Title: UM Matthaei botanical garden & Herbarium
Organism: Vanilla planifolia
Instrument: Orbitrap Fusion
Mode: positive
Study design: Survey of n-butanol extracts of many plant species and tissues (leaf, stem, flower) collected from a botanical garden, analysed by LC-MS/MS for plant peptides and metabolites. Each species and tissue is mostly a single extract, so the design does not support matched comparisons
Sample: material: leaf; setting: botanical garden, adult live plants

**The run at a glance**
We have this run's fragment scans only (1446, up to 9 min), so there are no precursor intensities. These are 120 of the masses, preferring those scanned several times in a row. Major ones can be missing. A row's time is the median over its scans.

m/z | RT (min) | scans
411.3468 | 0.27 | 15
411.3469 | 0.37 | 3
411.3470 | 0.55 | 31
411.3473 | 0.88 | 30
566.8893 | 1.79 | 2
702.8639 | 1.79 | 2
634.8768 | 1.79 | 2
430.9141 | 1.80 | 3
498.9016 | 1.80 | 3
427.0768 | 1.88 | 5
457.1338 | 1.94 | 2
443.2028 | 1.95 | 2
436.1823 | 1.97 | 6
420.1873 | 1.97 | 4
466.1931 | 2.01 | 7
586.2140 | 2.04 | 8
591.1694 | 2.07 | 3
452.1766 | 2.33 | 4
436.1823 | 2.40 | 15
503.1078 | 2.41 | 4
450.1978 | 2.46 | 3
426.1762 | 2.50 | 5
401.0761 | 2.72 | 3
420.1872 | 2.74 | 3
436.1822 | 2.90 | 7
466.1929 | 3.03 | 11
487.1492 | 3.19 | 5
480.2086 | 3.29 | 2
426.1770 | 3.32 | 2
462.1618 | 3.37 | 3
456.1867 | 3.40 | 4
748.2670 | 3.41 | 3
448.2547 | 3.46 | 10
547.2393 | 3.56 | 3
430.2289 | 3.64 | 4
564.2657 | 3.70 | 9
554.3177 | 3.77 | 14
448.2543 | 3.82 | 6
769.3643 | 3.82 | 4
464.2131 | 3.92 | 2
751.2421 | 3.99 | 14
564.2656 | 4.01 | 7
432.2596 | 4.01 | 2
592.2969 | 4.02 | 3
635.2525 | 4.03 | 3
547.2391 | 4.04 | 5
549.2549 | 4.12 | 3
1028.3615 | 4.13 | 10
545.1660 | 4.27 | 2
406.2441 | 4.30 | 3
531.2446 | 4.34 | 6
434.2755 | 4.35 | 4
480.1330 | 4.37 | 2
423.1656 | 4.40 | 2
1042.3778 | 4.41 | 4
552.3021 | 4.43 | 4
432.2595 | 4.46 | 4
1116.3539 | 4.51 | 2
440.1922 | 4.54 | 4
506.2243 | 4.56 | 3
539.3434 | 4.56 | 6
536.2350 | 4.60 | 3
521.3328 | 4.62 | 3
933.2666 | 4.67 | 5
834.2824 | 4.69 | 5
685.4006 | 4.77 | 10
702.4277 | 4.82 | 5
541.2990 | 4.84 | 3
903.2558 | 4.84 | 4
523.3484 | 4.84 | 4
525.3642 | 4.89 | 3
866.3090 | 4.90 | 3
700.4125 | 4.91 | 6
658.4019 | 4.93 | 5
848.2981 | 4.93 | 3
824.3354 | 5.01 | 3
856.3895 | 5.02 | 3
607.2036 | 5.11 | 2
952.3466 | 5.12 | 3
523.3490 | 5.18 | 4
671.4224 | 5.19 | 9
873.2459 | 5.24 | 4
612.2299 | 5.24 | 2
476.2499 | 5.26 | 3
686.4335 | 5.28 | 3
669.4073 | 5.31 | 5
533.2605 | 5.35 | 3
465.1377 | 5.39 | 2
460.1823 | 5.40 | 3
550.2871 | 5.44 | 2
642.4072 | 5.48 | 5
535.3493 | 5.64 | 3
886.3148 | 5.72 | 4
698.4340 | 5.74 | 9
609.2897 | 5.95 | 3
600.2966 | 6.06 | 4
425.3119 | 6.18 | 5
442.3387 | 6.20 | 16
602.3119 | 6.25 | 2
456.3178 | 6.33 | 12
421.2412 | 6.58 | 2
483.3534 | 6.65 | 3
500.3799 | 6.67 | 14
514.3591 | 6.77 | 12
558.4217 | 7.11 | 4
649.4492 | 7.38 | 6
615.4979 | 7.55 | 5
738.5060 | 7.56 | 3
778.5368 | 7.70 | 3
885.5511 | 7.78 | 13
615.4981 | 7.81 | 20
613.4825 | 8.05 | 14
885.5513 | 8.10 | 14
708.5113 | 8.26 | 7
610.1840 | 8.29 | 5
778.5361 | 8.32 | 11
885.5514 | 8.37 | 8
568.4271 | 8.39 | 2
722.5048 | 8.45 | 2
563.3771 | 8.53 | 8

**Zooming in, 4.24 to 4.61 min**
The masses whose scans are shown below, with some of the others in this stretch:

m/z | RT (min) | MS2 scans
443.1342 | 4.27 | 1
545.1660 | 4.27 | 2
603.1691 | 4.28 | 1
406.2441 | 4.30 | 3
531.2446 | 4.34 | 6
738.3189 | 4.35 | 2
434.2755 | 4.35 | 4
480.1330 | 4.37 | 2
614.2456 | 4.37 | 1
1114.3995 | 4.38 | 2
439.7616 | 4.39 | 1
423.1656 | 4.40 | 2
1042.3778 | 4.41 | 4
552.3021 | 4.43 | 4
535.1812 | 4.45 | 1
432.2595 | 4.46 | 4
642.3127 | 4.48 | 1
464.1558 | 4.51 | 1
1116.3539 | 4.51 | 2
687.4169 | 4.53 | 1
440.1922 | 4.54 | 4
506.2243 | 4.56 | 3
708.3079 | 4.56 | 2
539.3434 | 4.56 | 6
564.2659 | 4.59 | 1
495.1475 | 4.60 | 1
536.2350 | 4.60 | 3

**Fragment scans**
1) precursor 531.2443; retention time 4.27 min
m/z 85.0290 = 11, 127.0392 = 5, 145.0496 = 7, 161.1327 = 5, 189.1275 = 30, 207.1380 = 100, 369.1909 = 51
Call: Likely formula C25H38O12 ([M+H]+, ion C25H39O12+).
Fragment ions: 369.1909 = C19H29O7+ | 207.1380 = C13H19O2+ | 189.1275 = C13H17O+ | 161.1327 = C12H17+ | 145.0496 = C6H9O4+ | 127.0392 = C6H7O3+ | 85.0290 = C4H5O2+

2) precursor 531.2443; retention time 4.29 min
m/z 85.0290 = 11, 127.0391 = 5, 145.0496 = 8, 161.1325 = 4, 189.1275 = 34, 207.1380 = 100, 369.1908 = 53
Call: Likely formula C25H38O12 ([M+H]+, ion C25H39O12+).
Fragment ions: 369.1908 = C19H29O7+ | 207.1380 = C13H19O2+ | 189.1275 = C13H17O+ | 145.0496 = C6H9O4+ | 127.0391 = C6H7O3+ | 85.0290 = C4H5O2+

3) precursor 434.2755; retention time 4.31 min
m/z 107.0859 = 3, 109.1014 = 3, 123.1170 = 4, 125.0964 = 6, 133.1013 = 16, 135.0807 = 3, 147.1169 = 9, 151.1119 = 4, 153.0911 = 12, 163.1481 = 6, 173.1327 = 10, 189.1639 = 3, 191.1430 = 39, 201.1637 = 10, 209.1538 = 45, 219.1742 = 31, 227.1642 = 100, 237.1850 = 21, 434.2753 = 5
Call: Likely formula C21H36O8 ([M+NH4]+, ion C21H40NO8+).
Fragment ions: 434.2753 = C21H40NO8+ (precursor) | 237.1850 = C15H25O2+ | 227.1642 = C13H23O3+ | 219.1742 = C15H23O+ | 209.1538 = C13H21O2+ | 201.1637 = C15H21+ | 191.1430 = C13H19O+ | 173.1327 = C13H17+ | 163.1481 = C12H19+ | 153.0911 = C9H13O2+ | 147.1169 = C11H15+ | 133.1013 = C10H13+ | 125.0964 = C8H13O+ | 123.1170 = C9H15+

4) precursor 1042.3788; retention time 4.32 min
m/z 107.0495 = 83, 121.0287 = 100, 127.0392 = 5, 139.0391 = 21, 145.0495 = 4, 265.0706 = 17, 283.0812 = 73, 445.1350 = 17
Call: Likely formula C20H32O15 ([2M+NH4]+, ion C40H68NO30+). This ion alone may not settle the call.
Fragment ions: 445.1350 = C19H25O12+ | 283.0812 = C13H15O7+ | 265.0706 = C13H13O6+ | 145.0495 = C6H9O4+ | 139.0391 = C7H7O3+ | 127.0392 = C6H7O3+ | 121.0287 = C7H5O2+ | 107.0495 = C7H7O+

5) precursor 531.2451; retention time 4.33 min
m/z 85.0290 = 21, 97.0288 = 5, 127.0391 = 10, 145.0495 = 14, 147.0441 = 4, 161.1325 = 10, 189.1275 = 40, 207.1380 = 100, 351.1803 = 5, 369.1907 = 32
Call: Likely formula C25H38O12 ([M+H]+, ion C25H39O12+).
Fragment ions: 369.1907 = C19H29O7+ | 351.1803 = C19H27O6+ | 207.1380 = C13H19O2+ | 189.1275 = C13H17O+ | 161.1325 = C12H17+ | 145.0495 = C6H9O4+ | 127.0391 = C6H7O3+ | 97.0288 = C5H5O2+ | 85.0290 = C4H5O2+

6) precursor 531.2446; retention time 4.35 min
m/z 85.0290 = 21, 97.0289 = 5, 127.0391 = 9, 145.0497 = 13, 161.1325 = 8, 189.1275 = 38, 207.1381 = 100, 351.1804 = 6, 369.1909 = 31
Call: Likely formula C25H38O12 ([M+H]+, ion C25H39O12+).
Fragment ions: 369.1909 = C19H29O7+ | 351.1804 = C19H27O6+ | 207.1381 = C13H19O2+ | 189.1275 = C13H17O+ | 161.1325 = C12H17+ | 145.0497 = C6H9O4+ | 127.0391 = C6H7O3+ | 97.0289 = C5H5O2+ | 85.0290 = C4H5O2+

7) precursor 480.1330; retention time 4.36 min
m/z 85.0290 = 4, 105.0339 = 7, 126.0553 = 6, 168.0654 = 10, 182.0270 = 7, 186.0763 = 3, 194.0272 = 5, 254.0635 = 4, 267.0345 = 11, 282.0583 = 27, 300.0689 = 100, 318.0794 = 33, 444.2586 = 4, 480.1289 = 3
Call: Ion formula probably C22H26NO9S+.
Fragment ions: 480.1289 = C22H26NO9S+ (precursor) | 318.0794 = C16H16NO4S+ | 300.0689 = C16H14NO3S+ | 282.0583 = C16H12NO2S+ | 267.0345 = C15H9NO2S+• | 254.0635 = C15H12NOS+ | 194.0272 = C9H8NO2S+ | 182.0270 = C8H8NO2S+ | 168.0654 = C8H10NO3+ | 126.0553 = C6H8NO2+ | 105.0339 = C7H5O+ | 85.0290 = C4H5O2+

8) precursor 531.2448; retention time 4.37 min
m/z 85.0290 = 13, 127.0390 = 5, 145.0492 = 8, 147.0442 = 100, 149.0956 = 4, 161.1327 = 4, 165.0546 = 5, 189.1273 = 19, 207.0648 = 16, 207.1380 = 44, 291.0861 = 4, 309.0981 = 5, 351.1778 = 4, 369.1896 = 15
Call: Likely formula C25H38O12 ([M+H]+, ion C25H39O12+). A better scan would help confirm this.
Fragment ions: 369.1896 = C19H29O7+ | 309.0981 = C15H17O7+ | 291.0861 = C15H15O6+ | 207.1380 = C13H19O2+ | 207.0648 = C11H11O4+ | 189.1273 = C13H17O+ | 165.0546 = C9H9O3+ | 161.1327 = C12H17+ | 147.0442 = C9H7O2+ | 145.0492 = C6H9O4+ | 127.0390 = C6H7O3+ | 85.0290 = C4H5O2+

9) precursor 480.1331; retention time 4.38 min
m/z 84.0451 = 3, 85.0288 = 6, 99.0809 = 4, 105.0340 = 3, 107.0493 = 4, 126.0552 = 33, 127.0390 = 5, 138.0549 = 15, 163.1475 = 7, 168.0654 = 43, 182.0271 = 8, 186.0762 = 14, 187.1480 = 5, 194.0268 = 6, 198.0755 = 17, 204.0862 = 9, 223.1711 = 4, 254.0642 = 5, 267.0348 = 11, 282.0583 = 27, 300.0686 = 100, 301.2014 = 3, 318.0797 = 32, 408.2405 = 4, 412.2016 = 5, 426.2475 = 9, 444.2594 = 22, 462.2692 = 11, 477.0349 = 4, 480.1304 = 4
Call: Ion formula probably C22H26NO9S+.
Fragment ions: 480.1304 = C22H26NO9S+ (precursor) | 318.0797 = C16H16NO4S+ | 300.0686 = C16H14NO3S+ | 282.0583 = C16H12NO2S+ | 267.0348 = C15H9NO2S+• | 254.0642 = C15H12NOS+ | 204.0862 = C8H14NO5+ | 198.0755 = C9H12NO4+ | 194.0268 = C9H8NO2S+ | 187.1480 = C14H19+ | 186.0762 = C8H12NO4+ | 182.0271 = C8H8NO2S+ | 168.0654 = C8H10NO3+ | 163.1475 = C12H19+ | 138.0549 = C7H8NO2+ | 127.0390 = C6H7O3+ | 126.0552 = C6H8NO2+ | 85.0288 = C4H5O2+

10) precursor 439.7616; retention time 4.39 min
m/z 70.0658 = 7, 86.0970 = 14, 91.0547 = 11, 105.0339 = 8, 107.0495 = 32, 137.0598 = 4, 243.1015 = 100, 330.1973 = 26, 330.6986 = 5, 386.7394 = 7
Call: Low-mass fragments fit 107.0495 C7H7O+, 91.0547 C7H7+, 86.0970 C5H12N+, 70.0658 C4H8N+.

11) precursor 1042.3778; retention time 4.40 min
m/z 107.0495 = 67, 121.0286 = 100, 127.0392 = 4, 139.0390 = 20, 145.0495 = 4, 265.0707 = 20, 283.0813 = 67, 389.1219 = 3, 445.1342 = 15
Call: Low-mass fragments fit 139.0390 C7H7O3+, 107.0495 C7H7O+.

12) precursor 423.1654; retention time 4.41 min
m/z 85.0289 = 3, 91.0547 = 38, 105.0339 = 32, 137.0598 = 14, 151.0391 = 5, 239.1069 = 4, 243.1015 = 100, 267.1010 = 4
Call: Likely formula C21H26O9 ([M+H]+, ion C21H27O9+).
Fragment ions: 243.1015 = C15H15O3+ | 151.0391 = C8H7O3+ | 137.0598 = C8H9O2+ | 105.0339 = C7H5O+ | 91.0547 = C7H7+

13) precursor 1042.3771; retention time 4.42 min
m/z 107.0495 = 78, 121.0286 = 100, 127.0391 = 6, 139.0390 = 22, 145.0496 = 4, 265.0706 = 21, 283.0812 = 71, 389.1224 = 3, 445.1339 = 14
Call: Low-mass fragments fit 127.0391 C6H7O3+, 107.0495 C7H7O+.

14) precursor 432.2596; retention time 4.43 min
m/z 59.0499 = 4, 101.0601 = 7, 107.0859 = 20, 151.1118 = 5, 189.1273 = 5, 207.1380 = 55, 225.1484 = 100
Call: Ion formula probably C21H38NO8+.
Fragment ions: 225.1484 = C13H21O3+ | 207.1380 = C13H19O2+ | 189.1273 = C13H17O+ | 151.1118 = C10H15O+ | 107.0859 = C8H11+ | 101.0601 = C5H9O2+

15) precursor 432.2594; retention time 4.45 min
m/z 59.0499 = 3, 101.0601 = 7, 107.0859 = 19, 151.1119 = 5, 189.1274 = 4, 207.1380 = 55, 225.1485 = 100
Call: Ion formula probably C21H38NO8+.
Fragment ions: 225.1485 = C13H21O3+ | 207.1380 = C13H19O2+ | 189.1274 = C13H17O+ | 151.1119 = C10H15O+ | 107.0859 = C8H11+ | 101.0601 = C5H9O2+

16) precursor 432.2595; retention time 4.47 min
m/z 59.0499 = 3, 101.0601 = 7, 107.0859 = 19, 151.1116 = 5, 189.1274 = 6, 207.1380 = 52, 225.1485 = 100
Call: Ion formula probably C21H38NO8+.
Fragment ions: 225.1485 = C13H21O3+ | 207.1380 = C13H19O2+ | 189.1274 = C13H17O+ | 151.1116 = C10H15O+ | 107.0859 = C8H11+ | 101.0601 = C5H9O2+

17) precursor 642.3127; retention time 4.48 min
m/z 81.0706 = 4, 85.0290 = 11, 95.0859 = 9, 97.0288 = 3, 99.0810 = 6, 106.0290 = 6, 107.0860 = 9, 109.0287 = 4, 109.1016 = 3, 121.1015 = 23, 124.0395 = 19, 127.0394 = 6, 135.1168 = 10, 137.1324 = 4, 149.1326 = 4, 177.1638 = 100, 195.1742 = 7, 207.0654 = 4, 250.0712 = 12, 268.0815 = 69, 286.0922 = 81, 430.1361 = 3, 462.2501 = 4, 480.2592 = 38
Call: Ion formula probably C31H48NO13+.
Fragment ions: 480.2592 = C25H38NO8+ | 286.0922 = C12H16NO7+ | 268.0815 = C12H14NO6+ | 250.0712 = C12H12NO5+ | 195.1742 = C13H23O+ | 177.1638 = C13H21+ | 137.1324 = C10H17+ | 135.1168 = C10H15+ | 127.0394 = C6H7O3+ | 124.0395 = C6H6NO2+ | 121.1015 = C9H13+ | 107.0860 = C8H11+ | 106.0290 = C6H4NO+ | 99.0810 = C6H11O+ | 95.0859 = C7H11+ | 85.0290 = C4H5O2+ | 81.0706 = C6H9+

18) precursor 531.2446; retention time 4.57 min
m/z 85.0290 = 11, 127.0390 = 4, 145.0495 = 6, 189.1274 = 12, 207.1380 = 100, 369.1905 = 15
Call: Likely formula C25H38O12 ([M+H]+, ion C25H39O12+).
Fragment ions: 369.1905 = C19H29O7+ | 207.1380 = C13H19O2+ | 189.1274 = C13H17O+ | 145.0495 = C6H9O4+ | 127.0390 = C6H7O3+ | 85.0290 = C4H5O2+

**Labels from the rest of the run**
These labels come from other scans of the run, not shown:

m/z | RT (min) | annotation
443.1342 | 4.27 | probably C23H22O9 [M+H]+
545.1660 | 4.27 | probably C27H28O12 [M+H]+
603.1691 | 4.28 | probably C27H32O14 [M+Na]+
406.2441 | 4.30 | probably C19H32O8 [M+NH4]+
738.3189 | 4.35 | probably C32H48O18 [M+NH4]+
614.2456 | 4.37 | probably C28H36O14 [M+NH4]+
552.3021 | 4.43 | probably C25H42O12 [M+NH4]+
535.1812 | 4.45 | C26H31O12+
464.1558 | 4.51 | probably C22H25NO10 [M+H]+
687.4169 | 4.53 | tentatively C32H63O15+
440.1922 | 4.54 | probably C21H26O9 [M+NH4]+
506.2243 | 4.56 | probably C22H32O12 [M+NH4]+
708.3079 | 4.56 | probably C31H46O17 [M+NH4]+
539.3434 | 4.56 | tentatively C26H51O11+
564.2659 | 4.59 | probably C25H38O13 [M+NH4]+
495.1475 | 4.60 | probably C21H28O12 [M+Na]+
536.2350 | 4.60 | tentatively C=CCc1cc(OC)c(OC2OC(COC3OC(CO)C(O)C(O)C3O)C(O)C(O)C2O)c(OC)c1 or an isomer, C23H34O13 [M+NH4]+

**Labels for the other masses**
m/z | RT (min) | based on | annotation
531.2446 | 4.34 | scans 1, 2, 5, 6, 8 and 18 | probably C25H38O12 [M+H]+
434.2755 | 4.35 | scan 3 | probably C21H36O8 [M+NH4]+
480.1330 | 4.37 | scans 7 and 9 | tentatively C22H26NO9S+
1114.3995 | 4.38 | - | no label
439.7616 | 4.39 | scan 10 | no label
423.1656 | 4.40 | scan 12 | probably C21H26O9 [M+H]+
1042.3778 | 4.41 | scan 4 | probably C20H32O15 [2M+NH4]+
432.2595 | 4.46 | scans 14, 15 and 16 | tentatively C21H38NO8+
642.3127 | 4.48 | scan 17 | tentatively C31H48NO13+
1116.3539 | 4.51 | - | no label